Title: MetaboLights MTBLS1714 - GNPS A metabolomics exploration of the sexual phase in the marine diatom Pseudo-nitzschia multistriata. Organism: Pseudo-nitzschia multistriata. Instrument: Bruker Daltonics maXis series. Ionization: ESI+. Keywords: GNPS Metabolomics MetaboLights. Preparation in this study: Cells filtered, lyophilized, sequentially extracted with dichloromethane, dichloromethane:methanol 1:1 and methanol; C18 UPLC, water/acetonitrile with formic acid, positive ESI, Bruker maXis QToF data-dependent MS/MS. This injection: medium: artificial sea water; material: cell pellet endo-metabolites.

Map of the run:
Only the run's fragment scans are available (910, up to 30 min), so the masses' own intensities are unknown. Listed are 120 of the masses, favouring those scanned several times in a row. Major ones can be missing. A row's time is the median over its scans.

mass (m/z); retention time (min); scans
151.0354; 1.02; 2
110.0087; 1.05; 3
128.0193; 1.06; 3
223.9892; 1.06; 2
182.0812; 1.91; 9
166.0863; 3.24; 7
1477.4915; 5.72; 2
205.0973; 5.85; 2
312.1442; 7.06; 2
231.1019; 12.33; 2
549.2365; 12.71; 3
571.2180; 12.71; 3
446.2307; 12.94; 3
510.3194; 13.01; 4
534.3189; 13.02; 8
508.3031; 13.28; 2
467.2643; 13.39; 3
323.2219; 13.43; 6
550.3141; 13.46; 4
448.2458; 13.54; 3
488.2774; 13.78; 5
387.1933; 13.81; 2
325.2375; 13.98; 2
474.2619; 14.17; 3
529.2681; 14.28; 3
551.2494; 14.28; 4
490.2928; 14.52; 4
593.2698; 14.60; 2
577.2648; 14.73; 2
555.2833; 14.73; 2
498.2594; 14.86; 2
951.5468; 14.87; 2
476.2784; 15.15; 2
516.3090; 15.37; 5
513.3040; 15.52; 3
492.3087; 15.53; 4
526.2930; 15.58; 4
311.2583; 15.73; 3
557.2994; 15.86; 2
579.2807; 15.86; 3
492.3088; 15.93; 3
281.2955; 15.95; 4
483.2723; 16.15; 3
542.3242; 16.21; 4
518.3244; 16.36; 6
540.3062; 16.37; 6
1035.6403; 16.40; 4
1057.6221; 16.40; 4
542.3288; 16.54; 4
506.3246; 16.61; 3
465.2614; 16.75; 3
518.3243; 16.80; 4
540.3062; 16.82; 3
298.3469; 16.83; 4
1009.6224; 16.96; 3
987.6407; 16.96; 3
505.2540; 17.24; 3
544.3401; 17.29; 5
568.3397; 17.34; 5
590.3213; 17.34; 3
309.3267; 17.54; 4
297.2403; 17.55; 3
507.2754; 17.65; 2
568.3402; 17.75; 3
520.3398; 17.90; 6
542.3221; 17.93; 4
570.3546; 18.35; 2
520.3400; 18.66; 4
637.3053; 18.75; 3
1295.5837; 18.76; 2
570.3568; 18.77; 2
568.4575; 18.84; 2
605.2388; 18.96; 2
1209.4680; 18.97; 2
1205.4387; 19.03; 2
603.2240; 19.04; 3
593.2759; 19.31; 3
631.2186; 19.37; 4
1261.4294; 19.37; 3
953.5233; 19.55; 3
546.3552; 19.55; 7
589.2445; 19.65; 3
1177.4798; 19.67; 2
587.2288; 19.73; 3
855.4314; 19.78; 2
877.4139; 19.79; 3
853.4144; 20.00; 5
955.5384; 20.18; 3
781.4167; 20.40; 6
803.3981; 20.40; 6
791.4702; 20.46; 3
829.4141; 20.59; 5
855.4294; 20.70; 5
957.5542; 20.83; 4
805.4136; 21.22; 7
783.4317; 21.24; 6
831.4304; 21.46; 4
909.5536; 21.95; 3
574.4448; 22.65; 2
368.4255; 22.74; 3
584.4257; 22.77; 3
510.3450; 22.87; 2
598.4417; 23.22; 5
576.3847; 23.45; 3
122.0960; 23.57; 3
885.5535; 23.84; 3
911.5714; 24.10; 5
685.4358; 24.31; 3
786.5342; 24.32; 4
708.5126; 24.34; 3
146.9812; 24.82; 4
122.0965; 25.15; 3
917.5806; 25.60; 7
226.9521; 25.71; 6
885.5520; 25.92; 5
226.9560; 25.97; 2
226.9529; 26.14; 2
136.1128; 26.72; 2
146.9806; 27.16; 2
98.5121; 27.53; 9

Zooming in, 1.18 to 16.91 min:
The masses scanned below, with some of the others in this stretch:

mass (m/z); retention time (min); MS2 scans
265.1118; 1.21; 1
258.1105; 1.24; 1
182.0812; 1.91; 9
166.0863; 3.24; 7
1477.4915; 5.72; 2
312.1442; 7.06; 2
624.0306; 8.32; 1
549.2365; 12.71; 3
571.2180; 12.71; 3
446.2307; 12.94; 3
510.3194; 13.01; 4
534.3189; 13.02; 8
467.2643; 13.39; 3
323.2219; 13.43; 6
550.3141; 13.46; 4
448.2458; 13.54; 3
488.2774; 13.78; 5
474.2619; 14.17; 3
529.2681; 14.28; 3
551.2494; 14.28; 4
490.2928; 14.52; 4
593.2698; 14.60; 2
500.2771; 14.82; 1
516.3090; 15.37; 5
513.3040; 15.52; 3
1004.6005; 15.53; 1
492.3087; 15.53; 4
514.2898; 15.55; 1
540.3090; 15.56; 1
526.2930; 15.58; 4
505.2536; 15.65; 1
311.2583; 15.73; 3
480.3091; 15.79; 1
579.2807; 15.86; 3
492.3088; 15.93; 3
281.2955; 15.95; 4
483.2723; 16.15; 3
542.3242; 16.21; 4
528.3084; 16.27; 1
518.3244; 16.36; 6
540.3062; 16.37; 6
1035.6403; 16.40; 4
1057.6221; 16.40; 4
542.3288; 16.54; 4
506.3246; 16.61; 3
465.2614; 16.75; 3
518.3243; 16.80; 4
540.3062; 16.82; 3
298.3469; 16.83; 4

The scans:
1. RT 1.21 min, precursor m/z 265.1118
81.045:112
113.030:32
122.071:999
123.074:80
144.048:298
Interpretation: Ion formula C12H17N4OS+; adduct and structure open. Likely class: Diazines.
Peak assignments: 144.048 = C6H10NOS+ | 122.071 = C6H8N3+ | 81.045 = C4H5N2+

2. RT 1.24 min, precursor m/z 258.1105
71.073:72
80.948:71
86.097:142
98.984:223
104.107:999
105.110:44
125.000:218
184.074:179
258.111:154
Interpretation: Glycero-3-phosphocholine, C8H21NO6P, [M]+, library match (level 2). SMILES C[N+](C)(C)CCOP(=O)(O)OCC(O)CO.
Peak assignments: 258.111 = C8H21NO6P+ (precursor) | 184.074 = C5H15NO4P+ | 125.000 = C2H6O4P+ | 104.107 = C5H14NO+ | 98.984 = H4O4P+ | 86.097 = C5H12N+

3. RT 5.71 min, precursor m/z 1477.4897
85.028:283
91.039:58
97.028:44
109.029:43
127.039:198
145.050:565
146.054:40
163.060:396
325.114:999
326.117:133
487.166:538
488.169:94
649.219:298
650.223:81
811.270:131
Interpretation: By mass alone: 163.060 C6H11O5+, 145.050 C6H9O4+, 127.039 C6H7O3+, 91.039 C3H7O3+, 85.028 C4H5O2+. Possible markers: 163.060 (hexose oxonium).

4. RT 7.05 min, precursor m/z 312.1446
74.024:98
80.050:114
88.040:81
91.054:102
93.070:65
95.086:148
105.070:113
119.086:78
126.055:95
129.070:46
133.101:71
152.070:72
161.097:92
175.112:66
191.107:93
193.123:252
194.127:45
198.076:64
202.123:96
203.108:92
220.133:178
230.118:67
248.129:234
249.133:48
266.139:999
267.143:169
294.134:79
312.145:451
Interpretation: C15H21NO6, seen as [M+H]+. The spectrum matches 3-Pyrrolidineacetic acid, 2-carboxy-4-[(1Z,3E,5R)-5-carboxy-1-methyl-1,3-hexadien-1-yl]-, (2S,3S,4S)-, CC(=CC=CC(C)C(=O)O)C1CNC(C(=O)O)C1CC(=O)O (MSI level 2).
Peak assignments: 312.145 = C15H22NO6+ (precursor) | 294.134 = C15H20NO5+ | 266.139 = C14H20NO4+ | 248.129 = C14H18NO3+ | 230.118 = C14H16NO2+ | 220.133 = C13H18NO2+ | 203.108 = C13H15O2+ | 202.123 = C13H16NO+ | 198.076 = C9H12NO4+ | 193.123 = C12H17O2+ | 191.107 = C12H15O2+ | 175.112 = C12H15O+ | 161.097 = C11H13O+ | 152.070 = C8H10NO2+ | 133.101 = C10H13+ | 126.055 = C6H8NO2+ | 119.086 = C9H11+ | 95.086 = C7H11+ | 88.040 = C3H6NO2+ | 80.050 = C5H6N+ | 74.024 = C2H4NO2+

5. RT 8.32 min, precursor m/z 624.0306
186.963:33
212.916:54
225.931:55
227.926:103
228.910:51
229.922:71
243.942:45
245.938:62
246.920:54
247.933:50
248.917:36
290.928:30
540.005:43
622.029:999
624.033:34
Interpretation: Likely inorganic or metal-containing ion.

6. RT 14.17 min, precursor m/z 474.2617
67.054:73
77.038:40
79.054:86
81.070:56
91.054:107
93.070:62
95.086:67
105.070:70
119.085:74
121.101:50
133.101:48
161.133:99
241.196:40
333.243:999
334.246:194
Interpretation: Fragments are those of a lysophosphatidylethanolamine. Mass fits LPE 18:4, C23H40NO7P, as [M+H]+. The chain is known only by its carbons and double bonds.
Peak assignments: 333.243 = C21H33O3+ | 241.196 = C18H25+ | 161.133 = C12H17+ | 133.101 = C10H13+ | 121.101 = C9H13+ | 119.085 = C9H11+ | 105.070 = C8H9+ | 95.086 = C7H11+ | 93.070 = C7H9+ | 91.054 = C7H7+ | 81.070 = C6H9+ | 79.054 = C6H7+ | 77.038 = C6H5+ | 67.054 = C5H7+

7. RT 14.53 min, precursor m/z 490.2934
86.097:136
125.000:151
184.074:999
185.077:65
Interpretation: Ion formula C24H45NO7P+; adduct and structure open.
Peak assignments: 184.074 = C5H15NO4P+ | 125.000 = C2H6O4P+ | 86.097 = C5H12N+

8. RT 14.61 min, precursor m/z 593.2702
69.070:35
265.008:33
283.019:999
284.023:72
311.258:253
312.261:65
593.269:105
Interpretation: Likely formula C25H47O12P ([M+Na]+, ion C25H47NaO12P+).
Peak assignments: 593.269 = C25H47NaO12P+ (precursor) | 311.258 = C19H35O3+ | 283.019 = C6H13NaO9P+

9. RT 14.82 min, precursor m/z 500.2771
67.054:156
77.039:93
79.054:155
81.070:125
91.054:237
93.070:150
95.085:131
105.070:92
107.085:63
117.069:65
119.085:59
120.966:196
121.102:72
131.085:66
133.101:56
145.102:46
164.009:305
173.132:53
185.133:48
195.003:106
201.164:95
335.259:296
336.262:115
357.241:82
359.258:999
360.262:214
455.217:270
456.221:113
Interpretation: Level 3: LPE 20:5 | C25H42NO7P | [M+H]+.
Peak assignments: 359.258 = C23H35O3+ | 357.241 = C16H38O6P+ | 335.259 = C21H35O3+ | 201.164 = C15H21+ | 185.133 = C14H17+ | 173.132 = C13H17+ | 145.102 = C11H13+ | 133.101 = C10H13+ | 131.085 = C10H11+ | 121.102 = C9H13+ | 119.085 = C9H11+ | 117.069 = C9H9+ | 107.085 = C8H11+ | 105.070 = C8H9+ | 95.085 = C7H11+ | 93.070 = C7H9+ | 91.054 = C7H7+ | 81.070 = C6H9+ | 79.054 = C6H7+ | 77.039 = C6H5+ | 67.054 = C5H7+

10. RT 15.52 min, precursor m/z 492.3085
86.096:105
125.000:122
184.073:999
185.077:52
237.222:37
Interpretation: Ion formula C24H47NO7P+; adduct and structure open. Likely class: Glycerophospholipids.
Peak assignments: 184.073 = C5H15NO4P+ | 125.000 = C2H6O4P+ | 86.096 = C5H12N+

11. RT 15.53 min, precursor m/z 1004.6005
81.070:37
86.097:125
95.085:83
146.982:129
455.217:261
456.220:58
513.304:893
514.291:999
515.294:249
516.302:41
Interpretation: By mass alone: 95.085 C7H11+, 86.097 C5H12N+.

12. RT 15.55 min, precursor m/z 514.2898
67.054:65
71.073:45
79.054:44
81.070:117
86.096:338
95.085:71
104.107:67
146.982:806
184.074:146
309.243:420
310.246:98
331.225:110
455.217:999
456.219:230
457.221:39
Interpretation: Ion formula C24H46NNaO7P+; adduct and structure open.
Peak assignments: 455.217 = C21H37NaO7P+ | 331.225 = C19H32NaO3+ | 309.243 = C19H33O3+ | 146.982 = C2H5NaO4P+ | 104.107 = C5H14NO+ | 95.085 = C7H11+ | 86.096 = C5H12N+ | 81.070 = C6H9+ | 79.054 = C6H7+ | 67.054 = C5H7+

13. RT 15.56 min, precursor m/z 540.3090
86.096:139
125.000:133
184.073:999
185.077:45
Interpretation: Ion formula C28H47NO7P+; adduct and structure open.
Peak assignments: 184.073 = C5H15NO4P+ | 125.000 = C2H6O4P+ | 86.096 = C5H12N+

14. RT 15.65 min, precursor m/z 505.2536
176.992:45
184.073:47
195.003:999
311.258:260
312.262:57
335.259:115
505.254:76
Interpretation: Likely formula C22H43O9P ([M+Na]+, ion C22H43NaO9P+).
Peak assignments: 505.254 = C22H43NaO9P+ (precursor) | 335.259 = C21H35O3+ | 311.258 = C19H35O3+ | 195.003 = C3H9NaO6P+ | 176.992 = C3H7NaO5P+

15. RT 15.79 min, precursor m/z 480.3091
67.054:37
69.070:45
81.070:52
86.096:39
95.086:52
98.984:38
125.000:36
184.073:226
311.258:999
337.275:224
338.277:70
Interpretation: Probably LPE 18:1, C23H46NO7P, as [M+H]+.
Peak assignments: 337.275 = C21H37O3+ | 311.258 = C19H35O3+ | 184.073 = C5H15NO4P+ | 95.086 = C7H11+ | 81.070 = C6H9+ | 69.070 = C5H9+

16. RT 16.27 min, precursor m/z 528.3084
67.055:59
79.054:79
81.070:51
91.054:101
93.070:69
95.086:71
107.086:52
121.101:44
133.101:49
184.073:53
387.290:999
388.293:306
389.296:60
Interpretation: Ion formula C27H47NO7P+; adduct and structure open.
Peak assignments: 387.290 = C25H39O3+ | 184.073 = C5H15NO4P+ | 133.101 = C10H13+ | 121.101 = C9H13+ | 107.086 = C8H11+ | 95.086 = C7H11+ | 93.070 = C7H9+ | 91.054 = C7H7+ | 81.070 = C6H9+ | 79.054 = C6H7+ | 67.055 = C5H7+

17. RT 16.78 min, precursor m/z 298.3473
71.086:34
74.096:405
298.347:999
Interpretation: Ion formula C20H44N+; adduct and structure open.
Peak assignments: 298.347 = C20H44N+ (precursor) | 74.096 = C4H12N+ | 71.086 = C5H11+

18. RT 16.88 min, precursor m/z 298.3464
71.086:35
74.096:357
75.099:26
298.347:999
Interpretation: Ion formula C20H44N+; adduct and structure open.
Peak assignments: 298.347 = C20H44N+ (precursor) | 74.096 = C4H12N+ | 71.086 = C5H11+

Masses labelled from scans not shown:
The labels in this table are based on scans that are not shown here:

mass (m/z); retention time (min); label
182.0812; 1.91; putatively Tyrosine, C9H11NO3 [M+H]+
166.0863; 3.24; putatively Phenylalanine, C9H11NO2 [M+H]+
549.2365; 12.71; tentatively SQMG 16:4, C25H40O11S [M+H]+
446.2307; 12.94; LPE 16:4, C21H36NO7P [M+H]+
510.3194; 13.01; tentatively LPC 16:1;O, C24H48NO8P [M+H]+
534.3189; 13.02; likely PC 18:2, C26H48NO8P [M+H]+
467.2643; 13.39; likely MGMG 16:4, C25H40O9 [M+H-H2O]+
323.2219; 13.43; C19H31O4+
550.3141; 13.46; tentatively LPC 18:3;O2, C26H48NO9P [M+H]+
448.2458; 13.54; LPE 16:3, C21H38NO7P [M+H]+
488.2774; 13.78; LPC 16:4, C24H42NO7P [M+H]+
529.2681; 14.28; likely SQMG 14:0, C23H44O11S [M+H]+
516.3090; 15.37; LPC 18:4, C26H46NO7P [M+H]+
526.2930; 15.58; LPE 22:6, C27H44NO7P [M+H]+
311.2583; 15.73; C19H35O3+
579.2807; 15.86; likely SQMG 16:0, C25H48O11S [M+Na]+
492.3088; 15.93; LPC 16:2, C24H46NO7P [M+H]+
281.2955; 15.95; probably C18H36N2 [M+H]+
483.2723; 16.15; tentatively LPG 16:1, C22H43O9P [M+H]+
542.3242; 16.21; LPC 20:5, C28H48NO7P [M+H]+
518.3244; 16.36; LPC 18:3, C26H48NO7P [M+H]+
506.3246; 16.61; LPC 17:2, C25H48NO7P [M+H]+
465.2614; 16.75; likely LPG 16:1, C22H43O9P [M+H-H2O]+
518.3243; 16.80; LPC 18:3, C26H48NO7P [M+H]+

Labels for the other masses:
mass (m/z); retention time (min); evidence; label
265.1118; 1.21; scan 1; C12H17N4OS+
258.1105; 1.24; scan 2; putatively Glycero-3-phosphocholine, C8H21NO6P [M]+
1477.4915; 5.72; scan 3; unlabelled
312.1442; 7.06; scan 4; putatively 3-Pyrrolidineacetic acid, 2-carboxy-4-[(1Z,3E,5R)-5-carboxy-1-methyl-1,3-hexadien-1-yl]-, (2S,3S,4S)-, C15H21NO6 [M+H]+
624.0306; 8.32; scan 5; probably an inorganic or metal-containing ion
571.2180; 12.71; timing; probably [M+Na]+ of the molecule that gives 549.2365 (tentatively SQMG 16:4)
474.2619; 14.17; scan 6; LPE 18:4, C23H40NO7P [M+H]+
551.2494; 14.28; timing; probably [M+Na]+ of the molecule that gives 529.2681 (likely SQMG 14:0)
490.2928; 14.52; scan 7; C24H45NO7P+
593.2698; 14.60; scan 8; probably C25H47O12P [M+Na]+
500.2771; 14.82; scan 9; LPE 20:5, C25H42NO7P [M+H]+
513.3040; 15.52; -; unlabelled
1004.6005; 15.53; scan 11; unlabelled
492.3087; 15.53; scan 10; C24H47NO7P+
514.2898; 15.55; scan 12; C24H46NNaO7P+
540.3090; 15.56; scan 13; C28H47NO7P+
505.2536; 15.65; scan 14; probably C22H43O9P [M+Na]+
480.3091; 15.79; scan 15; likely LPE 18:1, C23H46NO7P [M+H]+
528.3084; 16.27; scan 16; C27H47NO7P+
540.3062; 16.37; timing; probably [M+Na]+ of the molecule that gives 518.3244 (LPC 18:3)
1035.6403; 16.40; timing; probably [2M+H]+ of the molecule that gives 518.3244 (LPC 18:3)
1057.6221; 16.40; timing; probably [2M+Na]+ of the molecule that gives 518.3244 (LPC 18:3)
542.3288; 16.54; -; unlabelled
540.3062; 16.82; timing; probably [M+Na]+ of the molecule that gives 518.3243 (LPC 18:3)
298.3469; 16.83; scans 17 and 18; C20H44N+

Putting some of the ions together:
- At 12.71 min, 2 masses probably come from one molecule, tentatively SQMG 16:4 (C25H40O11S): 549.2365 [M+H]+ and 571.2180 [M+Na]+.
- At 14.28 min, 2 masses probably come from one molecule, likely SQMG 14:0 (C23H44O11S): 529.2681 [M+H]+ and 551.2494 [M+Na]+.
- At 16.36 min, 4 masses probably come from one molecule, LPC 18:3 (C26H48NO7P): 518.3244 [M+H]+, 540.3062 [M+Na]+, 1035.6403 [2M+H]+ and 1057.6221 [2M+Na]+.
- At 16.80 min, 2 masses probably come from one molecule, LPC 18:3 (C26H48NO7P): 518.3243 [M+H]+ and 540.3062 [M+Na]+.